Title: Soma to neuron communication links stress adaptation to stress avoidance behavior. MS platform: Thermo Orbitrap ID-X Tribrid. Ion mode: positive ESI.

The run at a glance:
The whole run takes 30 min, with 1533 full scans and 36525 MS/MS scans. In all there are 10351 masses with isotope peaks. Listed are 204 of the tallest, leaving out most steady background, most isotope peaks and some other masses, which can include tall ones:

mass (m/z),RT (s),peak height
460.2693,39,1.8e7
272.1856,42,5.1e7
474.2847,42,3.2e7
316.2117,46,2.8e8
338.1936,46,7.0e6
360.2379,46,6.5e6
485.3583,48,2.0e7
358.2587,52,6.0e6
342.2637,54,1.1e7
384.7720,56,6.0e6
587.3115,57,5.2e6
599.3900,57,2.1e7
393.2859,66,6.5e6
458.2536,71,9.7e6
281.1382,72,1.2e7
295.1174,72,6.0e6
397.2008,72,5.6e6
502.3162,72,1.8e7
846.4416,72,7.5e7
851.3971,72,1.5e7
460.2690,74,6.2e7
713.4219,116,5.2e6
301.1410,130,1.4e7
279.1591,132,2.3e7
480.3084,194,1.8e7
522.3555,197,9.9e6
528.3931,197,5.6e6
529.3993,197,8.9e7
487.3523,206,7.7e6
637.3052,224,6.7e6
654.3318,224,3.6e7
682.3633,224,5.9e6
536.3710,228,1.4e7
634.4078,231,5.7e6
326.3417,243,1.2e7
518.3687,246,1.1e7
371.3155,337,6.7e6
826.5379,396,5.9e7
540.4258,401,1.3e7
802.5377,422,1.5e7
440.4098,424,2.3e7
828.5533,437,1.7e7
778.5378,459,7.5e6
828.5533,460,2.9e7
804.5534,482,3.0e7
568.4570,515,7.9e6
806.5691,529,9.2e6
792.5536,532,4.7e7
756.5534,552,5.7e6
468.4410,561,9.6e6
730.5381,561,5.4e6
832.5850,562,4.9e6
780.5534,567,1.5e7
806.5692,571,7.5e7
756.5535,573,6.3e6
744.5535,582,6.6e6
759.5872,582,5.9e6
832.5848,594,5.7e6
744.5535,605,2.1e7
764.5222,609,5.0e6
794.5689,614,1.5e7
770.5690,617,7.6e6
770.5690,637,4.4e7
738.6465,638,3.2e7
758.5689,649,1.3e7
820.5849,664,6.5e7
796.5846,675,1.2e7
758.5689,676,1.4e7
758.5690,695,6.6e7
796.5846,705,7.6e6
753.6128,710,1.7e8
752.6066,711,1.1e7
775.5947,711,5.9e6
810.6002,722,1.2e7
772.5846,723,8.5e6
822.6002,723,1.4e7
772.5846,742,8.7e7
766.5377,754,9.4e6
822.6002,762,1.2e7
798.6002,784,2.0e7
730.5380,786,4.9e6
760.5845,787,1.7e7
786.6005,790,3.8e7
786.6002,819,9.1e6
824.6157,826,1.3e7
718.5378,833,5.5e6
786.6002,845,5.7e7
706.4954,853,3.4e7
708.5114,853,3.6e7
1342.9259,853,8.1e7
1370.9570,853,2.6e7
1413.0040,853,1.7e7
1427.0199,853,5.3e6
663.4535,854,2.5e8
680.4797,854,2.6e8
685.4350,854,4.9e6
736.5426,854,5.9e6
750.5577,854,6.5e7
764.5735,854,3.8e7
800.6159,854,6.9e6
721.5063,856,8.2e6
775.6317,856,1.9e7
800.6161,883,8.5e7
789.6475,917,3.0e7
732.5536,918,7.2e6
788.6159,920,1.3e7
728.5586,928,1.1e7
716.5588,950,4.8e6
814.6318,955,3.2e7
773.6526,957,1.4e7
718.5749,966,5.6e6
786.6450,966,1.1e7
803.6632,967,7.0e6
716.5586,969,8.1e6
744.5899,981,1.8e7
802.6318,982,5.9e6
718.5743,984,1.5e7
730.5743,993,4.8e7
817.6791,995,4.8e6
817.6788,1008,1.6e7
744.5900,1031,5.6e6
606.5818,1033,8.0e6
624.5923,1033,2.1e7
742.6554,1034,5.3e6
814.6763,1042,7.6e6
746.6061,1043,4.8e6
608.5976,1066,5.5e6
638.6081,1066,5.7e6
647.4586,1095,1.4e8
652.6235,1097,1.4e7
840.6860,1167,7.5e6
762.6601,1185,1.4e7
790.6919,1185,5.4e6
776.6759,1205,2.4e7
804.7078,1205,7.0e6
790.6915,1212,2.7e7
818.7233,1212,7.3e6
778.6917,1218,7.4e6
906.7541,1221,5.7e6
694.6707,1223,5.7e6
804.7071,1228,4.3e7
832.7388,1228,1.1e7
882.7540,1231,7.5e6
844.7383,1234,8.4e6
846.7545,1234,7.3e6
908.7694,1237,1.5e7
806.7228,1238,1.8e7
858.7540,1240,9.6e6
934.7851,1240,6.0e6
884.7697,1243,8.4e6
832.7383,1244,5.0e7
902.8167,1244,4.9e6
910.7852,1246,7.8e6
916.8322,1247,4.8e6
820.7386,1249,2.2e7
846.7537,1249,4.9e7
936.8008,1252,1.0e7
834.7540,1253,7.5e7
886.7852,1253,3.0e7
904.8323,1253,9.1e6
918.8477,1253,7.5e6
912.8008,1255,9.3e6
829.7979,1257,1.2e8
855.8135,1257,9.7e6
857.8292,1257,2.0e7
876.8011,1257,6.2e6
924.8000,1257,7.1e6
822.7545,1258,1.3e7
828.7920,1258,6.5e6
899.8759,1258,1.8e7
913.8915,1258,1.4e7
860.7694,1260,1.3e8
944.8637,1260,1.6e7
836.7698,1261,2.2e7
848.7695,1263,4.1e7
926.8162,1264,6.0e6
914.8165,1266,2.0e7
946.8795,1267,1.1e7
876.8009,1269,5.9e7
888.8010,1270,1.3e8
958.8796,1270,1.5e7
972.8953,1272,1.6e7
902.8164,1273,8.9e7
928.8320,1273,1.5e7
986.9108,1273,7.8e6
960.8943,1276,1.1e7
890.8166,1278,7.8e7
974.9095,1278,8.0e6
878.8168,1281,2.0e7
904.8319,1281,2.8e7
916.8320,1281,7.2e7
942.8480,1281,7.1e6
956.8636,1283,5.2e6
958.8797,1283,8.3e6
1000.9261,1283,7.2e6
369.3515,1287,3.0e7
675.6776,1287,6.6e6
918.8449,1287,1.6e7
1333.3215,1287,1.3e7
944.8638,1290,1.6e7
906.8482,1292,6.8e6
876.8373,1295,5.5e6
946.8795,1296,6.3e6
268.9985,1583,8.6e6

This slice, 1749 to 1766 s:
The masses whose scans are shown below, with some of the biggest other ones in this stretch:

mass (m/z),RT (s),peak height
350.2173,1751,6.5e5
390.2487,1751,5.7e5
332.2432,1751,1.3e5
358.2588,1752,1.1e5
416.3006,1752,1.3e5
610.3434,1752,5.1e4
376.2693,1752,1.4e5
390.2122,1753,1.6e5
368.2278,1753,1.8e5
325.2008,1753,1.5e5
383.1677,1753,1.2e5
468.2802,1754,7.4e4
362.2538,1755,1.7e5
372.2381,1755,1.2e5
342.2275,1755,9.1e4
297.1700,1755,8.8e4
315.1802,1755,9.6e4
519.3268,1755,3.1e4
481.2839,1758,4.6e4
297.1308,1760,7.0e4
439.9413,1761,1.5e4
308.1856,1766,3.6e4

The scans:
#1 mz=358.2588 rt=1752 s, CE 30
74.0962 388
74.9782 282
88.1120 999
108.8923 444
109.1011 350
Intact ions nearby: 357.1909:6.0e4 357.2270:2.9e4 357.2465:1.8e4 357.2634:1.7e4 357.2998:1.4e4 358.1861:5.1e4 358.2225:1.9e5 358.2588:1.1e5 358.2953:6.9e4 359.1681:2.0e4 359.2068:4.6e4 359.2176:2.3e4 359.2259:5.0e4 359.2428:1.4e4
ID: Tentative composition C19H36NO5+. Confidence 0.60. The spectrum may be mixed.
Peaks:
- 74.0962 C4H12N+
- 88.1120 C5H14N+
- 109.1011 C8H13+

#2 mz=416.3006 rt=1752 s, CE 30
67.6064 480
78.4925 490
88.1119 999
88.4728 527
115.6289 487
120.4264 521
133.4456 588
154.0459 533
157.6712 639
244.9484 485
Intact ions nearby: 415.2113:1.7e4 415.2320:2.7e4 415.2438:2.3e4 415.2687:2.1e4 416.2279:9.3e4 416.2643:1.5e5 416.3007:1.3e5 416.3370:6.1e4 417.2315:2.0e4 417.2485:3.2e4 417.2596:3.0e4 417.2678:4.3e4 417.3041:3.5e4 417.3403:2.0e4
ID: Tentative composition C22H42NO6+. This scan alone may not settle the call. Some main peaks are unassigned, so the spectrum may be mixed. The spectrum may be mixed.

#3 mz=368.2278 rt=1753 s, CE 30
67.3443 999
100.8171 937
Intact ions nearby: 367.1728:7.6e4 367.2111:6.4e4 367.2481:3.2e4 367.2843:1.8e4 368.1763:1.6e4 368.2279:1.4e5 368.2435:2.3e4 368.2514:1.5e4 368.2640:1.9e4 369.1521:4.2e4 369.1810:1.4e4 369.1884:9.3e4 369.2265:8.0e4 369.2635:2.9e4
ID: Tentative composition C16H34NO8+. Another ion of the same compound would help confirm this. Some main peaks are unassigned, so the spectrum may be mixed.

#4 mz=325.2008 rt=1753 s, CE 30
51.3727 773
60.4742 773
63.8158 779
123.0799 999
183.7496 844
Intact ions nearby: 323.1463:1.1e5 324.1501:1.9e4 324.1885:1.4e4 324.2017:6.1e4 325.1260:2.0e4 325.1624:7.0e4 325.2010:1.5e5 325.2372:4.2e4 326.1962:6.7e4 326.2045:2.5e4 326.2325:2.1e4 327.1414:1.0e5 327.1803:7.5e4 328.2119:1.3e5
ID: Composition C18H29O5+; not identified further. This scan alone may not settle the call. Some main peaks are unassigned, so the spectrum may be mixed.

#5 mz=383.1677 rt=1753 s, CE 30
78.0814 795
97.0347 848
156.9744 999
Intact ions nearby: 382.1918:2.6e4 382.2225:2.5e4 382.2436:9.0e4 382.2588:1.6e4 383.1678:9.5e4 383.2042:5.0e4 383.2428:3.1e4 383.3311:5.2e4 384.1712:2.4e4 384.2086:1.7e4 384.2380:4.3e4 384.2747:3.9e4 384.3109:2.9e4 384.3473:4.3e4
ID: Composition C17H28NaO8+; not identified further. Another ion of the same compound would help confirm this. The spectrum may be mixed.

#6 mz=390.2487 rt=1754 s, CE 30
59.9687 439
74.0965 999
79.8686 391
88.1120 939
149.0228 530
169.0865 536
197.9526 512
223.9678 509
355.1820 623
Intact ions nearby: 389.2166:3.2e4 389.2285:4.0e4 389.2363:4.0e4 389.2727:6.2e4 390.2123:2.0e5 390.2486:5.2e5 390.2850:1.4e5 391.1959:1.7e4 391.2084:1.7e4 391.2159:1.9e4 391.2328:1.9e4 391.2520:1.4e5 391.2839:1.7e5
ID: Tentative composition C19H36NO7+. This scan alone may not settle the call. Confidence 0.77.
Peaks:
- 74.0965 C4H12N+
- 88.1120 C5H14N+
- 149.0228 C8H5O3+
- 169.0865 C9H13O3+

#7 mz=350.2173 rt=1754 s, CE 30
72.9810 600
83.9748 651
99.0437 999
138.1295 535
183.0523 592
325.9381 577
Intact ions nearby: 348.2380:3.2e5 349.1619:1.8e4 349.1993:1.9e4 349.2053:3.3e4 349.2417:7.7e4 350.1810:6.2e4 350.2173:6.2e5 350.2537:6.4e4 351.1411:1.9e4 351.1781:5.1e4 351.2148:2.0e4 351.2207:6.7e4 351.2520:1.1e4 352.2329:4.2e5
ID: Composition C16H32NO7+; not identified further. This scan alone may not settle the call. Some main peaks are unassigned, so the spectrum may be mixed.

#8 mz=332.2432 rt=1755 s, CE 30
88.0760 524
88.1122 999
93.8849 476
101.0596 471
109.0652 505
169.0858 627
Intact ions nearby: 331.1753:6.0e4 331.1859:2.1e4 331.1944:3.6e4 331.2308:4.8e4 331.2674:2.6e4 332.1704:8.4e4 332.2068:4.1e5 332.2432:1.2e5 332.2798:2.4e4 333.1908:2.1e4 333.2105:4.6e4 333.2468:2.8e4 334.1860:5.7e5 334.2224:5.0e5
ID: Tentative composition C17H34NO5+. Confidence 0.66. The spectrum may be mixed.
Peaks:
- 88.0760 C4H10NO+
- 88.1122 C5H14N+
- 101.0596 C5H9O2+
- 109.0652 C7H9O+
- 169.0858 C9H13O3+

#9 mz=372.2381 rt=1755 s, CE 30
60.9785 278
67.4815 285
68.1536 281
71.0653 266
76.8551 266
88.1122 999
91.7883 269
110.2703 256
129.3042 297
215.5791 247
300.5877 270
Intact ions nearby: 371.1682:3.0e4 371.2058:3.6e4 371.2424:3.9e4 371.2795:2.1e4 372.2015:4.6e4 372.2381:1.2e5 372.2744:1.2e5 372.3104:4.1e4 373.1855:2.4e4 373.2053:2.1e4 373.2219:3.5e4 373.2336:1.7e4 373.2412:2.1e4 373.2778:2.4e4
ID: Tentative composition C19H34NO6+. This scan alone may not settle the call. Some main peaks are unassigned, so the spectrum may be mixed. The spectrum may be mixed.

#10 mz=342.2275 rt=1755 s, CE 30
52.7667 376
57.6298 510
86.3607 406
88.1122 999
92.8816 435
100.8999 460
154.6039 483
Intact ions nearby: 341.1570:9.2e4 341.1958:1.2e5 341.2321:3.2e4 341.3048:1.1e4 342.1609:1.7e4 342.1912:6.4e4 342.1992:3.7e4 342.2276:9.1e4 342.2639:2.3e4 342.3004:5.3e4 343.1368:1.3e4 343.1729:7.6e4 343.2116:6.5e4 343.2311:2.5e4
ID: Tentative composition C18H32NO5+. Another ion of the same compound would help confirm this. Some main peaks are unassigned, so the spectrum may be mixed. The spectrum may be mixed.

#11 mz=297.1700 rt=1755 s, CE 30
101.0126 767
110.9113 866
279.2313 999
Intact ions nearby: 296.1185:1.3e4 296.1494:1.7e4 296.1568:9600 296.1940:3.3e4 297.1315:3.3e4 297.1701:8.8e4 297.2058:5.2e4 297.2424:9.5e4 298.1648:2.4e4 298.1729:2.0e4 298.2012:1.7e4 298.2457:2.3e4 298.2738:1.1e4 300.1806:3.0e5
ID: Tentative composition C16H25O5+. This scan alone may not settle the call. Some main peaks are unassigned, so the spectrum may be mixed. The spectrum may be mixed.

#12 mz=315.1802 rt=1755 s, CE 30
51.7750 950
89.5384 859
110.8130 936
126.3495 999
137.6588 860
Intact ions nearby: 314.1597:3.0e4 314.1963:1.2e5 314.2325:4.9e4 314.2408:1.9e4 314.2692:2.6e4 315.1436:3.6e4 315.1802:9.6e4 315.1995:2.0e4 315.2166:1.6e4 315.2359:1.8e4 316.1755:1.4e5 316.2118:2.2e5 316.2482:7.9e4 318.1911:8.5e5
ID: Tentative composition C16H27O6+. Another ion of the same compound would help confirm this. Some main peaks are unassigned, so the spectrum may be mixed. The spectrum may be mixed.

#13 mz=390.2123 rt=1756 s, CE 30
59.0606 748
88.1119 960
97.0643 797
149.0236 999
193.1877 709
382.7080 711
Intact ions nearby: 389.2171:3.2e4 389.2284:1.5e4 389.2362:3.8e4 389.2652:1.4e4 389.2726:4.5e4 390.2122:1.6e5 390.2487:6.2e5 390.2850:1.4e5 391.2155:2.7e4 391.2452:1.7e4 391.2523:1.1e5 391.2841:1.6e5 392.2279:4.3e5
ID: Tentative composition C18H32NO8+. This scan alone may not settle the call. Confidence 0.80. The spectrum may be mixed.
Peaks:
- 97.0643 C6H9O+
- 149.0236 C8H5O3+

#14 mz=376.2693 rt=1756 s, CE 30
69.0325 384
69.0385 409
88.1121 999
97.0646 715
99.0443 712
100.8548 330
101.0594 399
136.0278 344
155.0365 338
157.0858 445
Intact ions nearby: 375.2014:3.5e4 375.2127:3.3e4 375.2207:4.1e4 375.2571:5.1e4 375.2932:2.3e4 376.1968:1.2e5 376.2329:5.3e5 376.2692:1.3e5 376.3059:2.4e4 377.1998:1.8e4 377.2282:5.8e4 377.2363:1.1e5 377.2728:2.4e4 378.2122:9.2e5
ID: Composition C19H38NO6+; not identified further. This scan alone may not settle the call. Confidence 0.90. The spectrum may be mixed.
Peaks:
- 69.0325 C4H5O+
- 88.1121 C5H14N+
- 97.0646 C6H9O+
- 99.0443 C5H7O2+
- 101.0594 C5H9O2+
- 157.0858 C8H13O3+

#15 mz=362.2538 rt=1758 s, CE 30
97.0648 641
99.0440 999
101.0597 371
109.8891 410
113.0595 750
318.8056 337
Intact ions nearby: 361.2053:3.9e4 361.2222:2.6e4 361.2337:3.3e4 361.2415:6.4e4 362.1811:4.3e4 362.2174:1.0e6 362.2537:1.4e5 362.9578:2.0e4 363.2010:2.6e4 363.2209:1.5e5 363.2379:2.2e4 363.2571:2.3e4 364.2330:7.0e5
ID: Composition C18H36NO6+; not identified further. Confidence 0.93.
Peaks:
- 97.0648 C6H9O+
- 99.0440 C5H7O2+
- 101.0597 C5H9O2+
- 113.0595 C6H9O2+

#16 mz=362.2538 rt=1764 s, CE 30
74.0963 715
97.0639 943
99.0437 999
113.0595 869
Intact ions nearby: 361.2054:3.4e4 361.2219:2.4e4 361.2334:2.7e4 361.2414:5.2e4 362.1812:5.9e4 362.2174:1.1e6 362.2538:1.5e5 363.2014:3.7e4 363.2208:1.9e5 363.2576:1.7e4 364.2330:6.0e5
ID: Tentative composition C18H36NO6+. This scan alone may not settle the call. Confidence 0.84. The spectrum may be mixed.
Peaks:
- 74.0963 C4H12N+
- 97.0639 C6H9O+
- 99.0437 C5H7O2+
- 113.0595 C6H9O2+

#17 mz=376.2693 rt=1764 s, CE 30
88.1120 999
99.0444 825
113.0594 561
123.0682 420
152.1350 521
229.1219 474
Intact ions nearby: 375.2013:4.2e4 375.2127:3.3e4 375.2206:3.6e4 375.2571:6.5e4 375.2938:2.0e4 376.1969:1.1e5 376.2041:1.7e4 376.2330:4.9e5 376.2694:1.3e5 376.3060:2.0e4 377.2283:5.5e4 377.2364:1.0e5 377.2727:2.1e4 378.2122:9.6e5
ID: Tentative composition C19H38NO6+. This scan alone may not settle the call. Confidence 0.80. The spectrum may be mixed.
Peaks:
- 88.1120 C5H14N+
- 99.0444 C5H7O2+
- 113.0594 C6H9O2+
- 123.0682 C7H9NO+•

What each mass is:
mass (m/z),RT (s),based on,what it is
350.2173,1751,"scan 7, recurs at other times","probably C16H32NO7+ (the spectrum may be mixed) (perhaps background, or a peak's tail)"
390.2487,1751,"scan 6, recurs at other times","tentatively C19H36NO7+ (perhaps background, or a peak's tail)"
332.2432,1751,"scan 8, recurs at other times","tentatively C17H34NO5+ (the spectrum may be mixed) (perhaps background, or a peak's tail)"
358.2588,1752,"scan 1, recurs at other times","tentatively C19H36NO5+ (the spectrum may be mixed) (perhaps background, or a peak's tail)"
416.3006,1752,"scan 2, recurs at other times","tentatively C22H42NO6+ (the spectrum may be mixed) (perhaps background, or a peak's tail)"
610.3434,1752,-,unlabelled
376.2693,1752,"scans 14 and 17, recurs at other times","probably C19H38NO6+ (the spectrum may be mixed) (perhaps background, or a peak's tail)"
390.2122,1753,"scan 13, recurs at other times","tentatively C18H32NO8+ (the spectrum may be mixed) (perhaps background, or a peak's tail)"
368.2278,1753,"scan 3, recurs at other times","tentatively C16H34NO8+ (the spectrum may be mixed) (perhaps background, or a peak's tail)"
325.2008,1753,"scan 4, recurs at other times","probably C18H29O5+ (the spectrum may be mixed) (perhaps background, or a peak's tail)"
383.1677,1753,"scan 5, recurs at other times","probably C17H28NaO8+ (the spectrum may be mixed) (perhaps background, or a peak's tail)"
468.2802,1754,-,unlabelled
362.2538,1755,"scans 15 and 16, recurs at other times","C18H36NO6+ (perhaps background, or a peak's tail)"
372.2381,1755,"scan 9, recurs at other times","tentatively C19H34NO6+ (the spectrum may be mixed) (perhaps background, or a peak's tail)"
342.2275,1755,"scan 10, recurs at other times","tentatively C18H32NO5+ (the spectrum may be mixed) (perhaps background, or a peak's tail)"
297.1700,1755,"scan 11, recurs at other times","tentatively C16H25O5+ (the spectrum may be mixed) (perhaps background, or a peak's tail)"
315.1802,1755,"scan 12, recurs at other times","tentatively C16H27O6+ (the spectrum may be mixed) (perhaps background, or a peak's tail)"
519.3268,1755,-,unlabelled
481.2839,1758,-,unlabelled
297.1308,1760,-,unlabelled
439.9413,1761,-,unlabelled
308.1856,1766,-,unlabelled